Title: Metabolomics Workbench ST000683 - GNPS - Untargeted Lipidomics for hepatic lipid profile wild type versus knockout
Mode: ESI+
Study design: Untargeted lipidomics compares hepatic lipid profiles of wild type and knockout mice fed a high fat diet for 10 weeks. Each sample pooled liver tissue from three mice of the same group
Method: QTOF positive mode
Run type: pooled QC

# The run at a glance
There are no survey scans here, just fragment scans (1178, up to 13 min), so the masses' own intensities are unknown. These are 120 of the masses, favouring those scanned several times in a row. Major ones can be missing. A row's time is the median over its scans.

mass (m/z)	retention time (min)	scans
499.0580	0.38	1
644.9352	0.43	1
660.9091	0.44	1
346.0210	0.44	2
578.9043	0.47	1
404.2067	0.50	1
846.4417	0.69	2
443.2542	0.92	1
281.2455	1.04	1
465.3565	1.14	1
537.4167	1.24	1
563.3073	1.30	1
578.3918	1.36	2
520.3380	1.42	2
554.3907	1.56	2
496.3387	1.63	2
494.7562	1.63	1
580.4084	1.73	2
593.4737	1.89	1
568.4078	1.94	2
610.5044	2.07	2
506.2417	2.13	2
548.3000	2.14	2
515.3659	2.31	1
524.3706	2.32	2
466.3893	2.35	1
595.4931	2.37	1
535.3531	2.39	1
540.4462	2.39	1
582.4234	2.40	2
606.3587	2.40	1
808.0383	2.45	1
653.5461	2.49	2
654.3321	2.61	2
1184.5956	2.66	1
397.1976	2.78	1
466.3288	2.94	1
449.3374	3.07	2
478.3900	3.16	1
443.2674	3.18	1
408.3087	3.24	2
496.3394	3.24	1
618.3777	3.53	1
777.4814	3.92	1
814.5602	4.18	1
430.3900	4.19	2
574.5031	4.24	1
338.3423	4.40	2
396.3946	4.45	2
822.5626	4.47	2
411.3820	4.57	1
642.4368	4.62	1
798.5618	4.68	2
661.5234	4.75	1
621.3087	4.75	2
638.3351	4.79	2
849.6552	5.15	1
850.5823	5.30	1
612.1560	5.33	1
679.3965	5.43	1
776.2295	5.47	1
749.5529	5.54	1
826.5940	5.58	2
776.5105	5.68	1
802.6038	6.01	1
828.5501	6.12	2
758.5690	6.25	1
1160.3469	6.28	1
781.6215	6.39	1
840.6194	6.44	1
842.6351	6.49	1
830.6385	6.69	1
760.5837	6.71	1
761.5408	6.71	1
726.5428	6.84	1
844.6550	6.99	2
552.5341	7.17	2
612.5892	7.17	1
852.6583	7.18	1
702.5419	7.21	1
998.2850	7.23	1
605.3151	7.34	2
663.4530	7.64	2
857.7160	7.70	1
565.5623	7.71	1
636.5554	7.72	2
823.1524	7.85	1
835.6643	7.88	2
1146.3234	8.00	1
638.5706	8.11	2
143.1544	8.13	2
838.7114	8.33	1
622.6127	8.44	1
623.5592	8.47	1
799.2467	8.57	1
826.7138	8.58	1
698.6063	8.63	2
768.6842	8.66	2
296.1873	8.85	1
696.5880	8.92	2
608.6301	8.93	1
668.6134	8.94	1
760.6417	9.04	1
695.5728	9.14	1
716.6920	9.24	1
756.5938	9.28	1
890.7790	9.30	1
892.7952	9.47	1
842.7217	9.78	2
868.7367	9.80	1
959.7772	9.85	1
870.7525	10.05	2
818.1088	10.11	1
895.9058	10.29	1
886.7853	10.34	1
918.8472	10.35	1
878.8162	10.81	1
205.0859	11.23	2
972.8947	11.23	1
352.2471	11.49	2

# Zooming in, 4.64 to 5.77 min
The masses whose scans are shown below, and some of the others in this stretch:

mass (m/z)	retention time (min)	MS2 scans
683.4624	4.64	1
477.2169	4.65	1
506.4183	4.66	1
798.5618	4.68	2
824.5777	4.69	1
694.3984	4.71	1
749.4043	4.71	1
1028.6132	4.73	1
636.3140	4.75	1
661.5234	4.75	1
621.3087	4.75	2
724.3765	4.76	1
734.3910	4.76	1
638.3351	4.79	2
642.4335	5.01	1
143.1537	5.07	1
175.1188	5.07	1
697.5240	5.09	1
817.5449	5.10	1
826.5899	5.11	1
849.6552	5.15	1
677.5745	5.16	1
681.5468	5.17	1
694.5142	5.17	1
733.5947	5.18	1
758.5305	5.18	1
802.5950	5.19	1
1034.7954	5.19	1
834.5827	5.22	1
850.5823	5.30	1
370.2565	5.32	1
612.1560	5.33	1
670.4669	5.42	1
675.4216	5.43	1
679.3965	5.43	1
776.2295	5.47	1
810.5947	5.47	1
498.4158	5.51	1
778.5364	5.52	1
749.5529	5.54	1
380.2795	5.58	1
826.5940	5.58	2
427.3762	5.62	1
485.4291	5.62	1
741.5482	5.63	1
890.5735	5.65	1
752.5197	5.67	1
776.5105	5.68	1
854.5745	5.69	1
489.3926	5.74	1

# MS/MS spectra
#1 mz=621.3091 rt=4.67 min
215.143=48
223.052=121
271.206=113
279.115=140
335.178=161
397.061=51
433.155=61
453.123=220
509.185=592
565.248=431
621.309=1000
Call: Likely formula C33H50O7P2 ([M+H]+, ion C33H51O7P2+). Estimated probability 0.95. Likely class: Benzene and substituted derivatives.
Fragment ions:
  621.309: precursor
  565.248: C29H43O7P2+ (loss of C4H8)
  509.185: C25H35O7P2+
  453.123: C21H27O7P2+
  433.155: C19H31O7P2+
  397.061: C17H19O7P2+
  279.115: C15H20O3P+
  271.206: C19H27O+
  223.052: C11H12O3P+
  215.143: C15H19O+

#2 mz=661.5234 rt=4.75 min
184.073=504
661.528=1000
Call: Likely formula C36H73N2O6P ([M+H]+, ion C36H74N2O6P+). Estimated probability 0.99. Likely class: Sphingolipids.
Fragment ions:
  661.528: precursor
  184.073: C5H15NO4P+

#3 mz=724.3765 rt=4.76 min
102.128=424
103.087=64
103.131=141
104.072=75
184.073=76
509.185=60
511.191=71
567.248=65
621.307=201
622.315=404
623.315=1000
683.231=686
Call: By mass alone: 103.087 C4H11N2O+, 102.128 C6H16N+.

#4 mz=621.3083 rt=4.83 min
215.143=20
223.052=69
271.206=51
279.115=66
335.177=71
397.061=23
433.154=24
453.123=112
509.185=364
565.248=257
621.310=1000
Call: Likely formula C33H50O7P2 ([M+H]+, ion C33H51O7P2+). Estimated probability 0.94. Likely class: Benzene and substituted derivatives.
Fragment ions:
  621.310: precursor
  565.248: C29H43O7P2+ (loss of C4H8)
  509.185: C25H35O7P2+
  453.123: C21H27O7P2+
  433.154: C19H31O7P2+
  397.061: C17H19O7P2+
  279.115: C15H20O3P+
  271.206: C19H27O+
  223.052: C11H12O3P+
  215.143: C15H19O+

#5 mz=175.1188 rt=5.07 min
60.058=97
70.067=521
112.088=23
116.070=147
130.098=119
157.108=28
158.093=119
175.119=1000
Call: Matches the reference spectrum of Arginine. Formula C6H14N4O2, ion [M+H]+, structure N=C(N)NCCCC(N)C(=O)O. (Organic acids and derivatives > Carboxylic acids and derivatives).
Fragment ions:
  175.119: precursor
  158.093: C6H12N3O2+ (loss of NH3)
  157.108: C6H13N4O+ (loss of H2O)
  130.098: C5H12N3O+ (loss of CH3NO)
  116.070: C5H10NO2+ from *CCCC(N)C(=O)O

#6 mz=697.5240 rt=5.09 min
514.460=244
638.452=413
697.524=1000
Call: [M+Na]+ of SM 32:1;O2, C37H75N2O6P. Estimated probability 0.96.
Fragment ions:
  697.524: precursor
  638.452: C34H66NNaO6P+ (loss of C3H9N)

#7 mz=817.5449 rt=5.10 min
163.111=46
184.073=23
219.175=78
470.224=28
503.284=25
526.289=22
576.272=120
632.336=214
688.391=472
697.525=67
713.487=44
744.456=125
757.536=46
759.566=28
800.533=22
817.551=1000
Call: Ion formula probably C48H73N4O7+. A better scan would help confirm this. Estimated probability 0.69.
Fragment ions:
  817.551: precursor
  744.456: C44H62N3O7+ (loss of C4H11N)
  697.525: C41H69N4O5+
  632.336: C36H46N3O7+
  576.272: C32H38N3O7+
  526.289: C29H40N3O6+
  503.284: C26H39N4O6+
  219.175: C15H23O+

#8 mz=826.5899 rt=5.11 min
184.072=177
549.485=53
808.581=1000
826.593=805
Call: Likely formula C46H84NO9P ([M+H]+, ion C46H85NO9P+). Estimated probability 0.75.
Fragment ions:
  826.593: precursor
  808.581: C46H83NO8P+ (loss of H2O)
  549.485: C35H65O4+
  184.072: C5H15NO4P+

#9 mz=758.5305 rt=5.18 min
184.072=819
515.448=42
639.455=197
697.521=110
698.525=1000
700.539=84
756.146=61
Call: Ion formula probably C41H77NO9P+.
Fragment ions:
  698.525: C40H75O7P+•
  697.521: C40H74O7P+ (loss of CH3NO2)
  639.455: C40H64O4P+
  515.448: C34H59O3+
  184.072: C5H15NO4P+

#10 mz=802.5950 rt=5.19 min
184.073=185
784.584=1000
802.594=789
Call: Ion formula probably C44H85NO9P+. A better scan would help confirm this. Estimated probability 0.72.
Fragment ions:
  802.594: precursor
  784.584: C44H83NO8P+ (loss of H2O)
  184.073: C5H15NO4P+

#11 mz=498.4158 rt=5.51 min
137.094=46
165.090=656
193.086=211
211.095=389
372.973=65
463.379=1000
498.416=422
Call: Likely formula C29H52O5 ([M+NH4]+, ion C29H56NO5+). Estimated probability 0.98.
Fragment ions:
  498.416: precursor
  463.379: C29H51O4+ (loss of H2O + NH3)
  211.095: C11H15O4+
  193.086: C11H13O3+
  165.090: C10H13O2+

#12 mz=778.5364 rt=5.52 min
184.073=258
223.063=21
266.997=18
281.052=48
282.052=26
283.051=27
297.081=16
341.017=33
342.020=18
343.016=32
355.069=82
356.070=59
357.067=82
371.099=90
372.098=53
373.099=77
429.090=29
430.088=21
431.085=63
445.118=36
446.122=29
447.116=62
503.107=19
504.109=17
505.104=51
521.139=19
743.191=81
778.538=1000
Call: Lipid: PC 36:6 (C44H76NO8P, [M+H]+).
Fragment ions:
  778.538: precursor
  372.098: C19H19NO5P+
  283.051: C16H12O3P+
  282.052: C12H13NO5P+
  184.073: C5H15NO4P+

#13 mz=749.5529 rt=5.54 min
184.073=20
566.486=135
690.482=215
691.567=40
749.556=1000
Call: Likely formula C41H79N2O6P ([M+Na]+, ion C41H79N2NaO6P+). Estimated probability 0.99. Likely class: Sphingolipids.
Fragment ions:
  749.556: precursor
  690.482: C38H70NNaO6P+ (loss of C3H9N)

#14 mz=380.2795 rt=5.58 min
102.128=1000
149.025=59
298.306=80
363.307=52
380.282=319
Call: By mass alone: 102.128 C6H16N+. Tentative formulas, best first: C22H38NO4+, score 0.58. If right, neutral C22H37NO4, [M+H]+.

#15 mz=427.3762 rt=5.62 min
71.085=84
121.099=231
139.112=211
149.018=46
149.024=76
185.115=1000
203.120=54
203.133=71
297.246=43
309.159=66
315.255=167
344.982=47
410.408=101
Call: Composition C26H51O4+; not identified further. A better scan would help confirm this.

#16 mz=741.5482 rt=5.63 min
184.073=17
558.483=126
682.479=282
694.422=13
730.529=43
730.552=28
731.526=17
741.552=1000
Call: Likely formula C39H79N2O7P ([M+Na]+, ion C39H79N2NaO7P+). Estimated probability 0.94. Likely class: Sphingolipids.
Fragment ions:
  741.552: precursor
  682.479: C36H70NNaO7P+ (loss of C3H9N)

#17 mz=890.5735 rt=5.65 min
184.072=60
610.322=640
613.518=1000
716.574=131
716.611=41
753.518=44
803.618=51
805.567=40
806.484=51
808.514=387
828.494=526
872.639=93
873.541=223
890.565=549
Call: The ion is best explained as C46H85NO13P+.
Fragment ions:
  890.565: precursor
  808.514: C44H75NO10P+
  806.484: C40H73NO13P+ (loss of C6H12)
  716.574: C44H79NO4P+
  613.518: C40H69O4+

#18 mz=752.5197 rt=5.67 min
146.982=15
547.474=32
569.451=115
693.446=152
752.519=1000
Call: Likely formula C40H76NO8P ([M+Na]+, ion C40H76NNaO8P+). Estimated probability 0.98. Likely class: Glycerophospholipids.
Fragment ions:
  752.519: precursor
  693.446: C37H67NaO8P+ (loss of C3H9N)
  547.474: C35H63O4+
  146.982: C2H5NaO4P+

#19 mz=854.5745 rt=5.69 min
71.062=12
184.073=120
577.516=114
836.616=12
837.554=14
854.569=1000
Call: Level 4: C43H85NO13P+.
Fragment ions:
  854.569: precursor
  837.554: C43H82O13P+ (loss of NH3)
  577.516: C37H69O4+
  184.073: C5H15NO4P+

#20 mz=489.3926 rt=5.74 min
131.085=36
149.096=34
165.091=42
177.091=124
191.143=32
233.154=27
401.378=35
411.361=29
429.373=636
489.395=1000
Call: Composition C31H53O4+; not identified further. Estimated probability 0.98.
Fragment ions:
  489.395: precursor
  429.373: C29H49O2+ (loss of C2H4O2)
  411.361: C29H47O+ (loss of C2H6O3)
  401.378: C28H49O+ (loss of C3H4O3)
  233.154: C15H21O2+
  191.143: C13H19O+
  177.091: C11H13O2+
  165.091: C10H13O2+
  149.096: C10H13O+
  131.085: C10H11+

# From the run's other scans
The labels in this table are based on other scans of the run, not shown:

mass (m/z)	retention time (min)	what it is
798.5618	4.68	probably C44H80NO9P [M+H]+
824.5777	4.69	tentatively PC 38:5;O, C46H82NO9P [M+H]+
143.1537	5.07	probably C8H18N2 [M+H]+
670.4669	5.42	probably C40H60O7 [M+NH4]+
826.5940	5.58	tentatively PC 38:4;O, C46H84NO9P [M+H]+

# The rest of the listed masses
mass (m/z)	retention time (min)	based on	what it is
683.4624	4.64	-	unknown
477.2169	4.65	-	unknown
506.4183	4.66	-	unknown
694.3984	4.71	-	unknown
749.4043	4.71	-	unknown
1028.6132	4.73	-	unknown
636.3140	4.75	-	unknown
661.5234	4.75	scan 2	probably C36H73N2O6P [M+H]+
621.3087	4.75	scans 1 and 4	probably C33H50O7P2 [M+H]+
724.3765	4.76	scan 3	unknown
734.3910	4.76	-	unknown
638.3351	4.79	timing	probably [M+NH4]+ of the molecule that gives 621.3087 (C33H50O7P2)
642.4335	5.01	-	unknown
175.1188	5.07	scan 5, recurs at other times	putatively Arginine, C6H14N4O2 [M+H]+ (perhaps background, or a peak's tail)
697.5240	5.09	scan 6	SM 32:1;O2, C37H75N2O6P [M+Na]+
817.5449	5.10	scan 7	tentatively C48H73N4O7+
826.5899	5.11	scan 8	probably C46H84NO9P [M+H]+
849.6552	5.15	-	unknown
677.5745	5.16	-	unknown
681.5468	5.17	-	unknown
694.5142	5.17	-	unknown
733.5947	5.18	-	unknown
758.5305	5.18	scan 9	tentatively C41H77NO9P+
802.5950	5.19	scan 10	tentatively C44H85NO9P+
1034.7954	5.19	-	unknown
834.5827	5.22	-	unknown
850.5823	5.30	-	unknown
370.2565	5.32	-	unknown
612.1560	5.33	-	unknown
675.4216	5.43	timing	probably [M+Na]+ of the molecule that gives 670.4669 (C40H60O7)
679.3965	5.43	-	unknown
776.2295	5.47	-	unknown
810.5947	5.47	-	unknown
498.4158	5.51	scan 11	probably C29H52O5 [M+NH4]+
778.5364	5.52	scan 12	PC 36:6, C44H76NO8P [M+H]+
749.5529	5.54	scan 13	probably C41H79N2O6P [M+Na]+
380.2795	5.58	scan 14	unknown
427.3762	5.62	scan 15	probably C26H51O4+
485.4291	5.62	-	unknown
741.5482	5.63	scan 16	probably C39H79N2O7P [M+Na]+
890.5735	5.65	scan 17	C46H85NO13P+
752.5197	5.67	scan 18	probably C40H76NO8P [M+Na]+
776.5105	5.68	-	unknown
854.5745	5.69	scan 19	C43H85NO13P+
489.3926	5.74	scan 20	C31H53O4+

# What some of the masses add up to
- At 4.75 min, 2 masses probably come from one molecule, C33H50O7P2: 621.3087 [M+H]+ and 638.3351 [M+NH4]+.
- At 5.42 min, 2 masses probably come from one molecule, C40H60O7: 670.4669 [M+NH4]+ and 675.4216 [M+Na]+.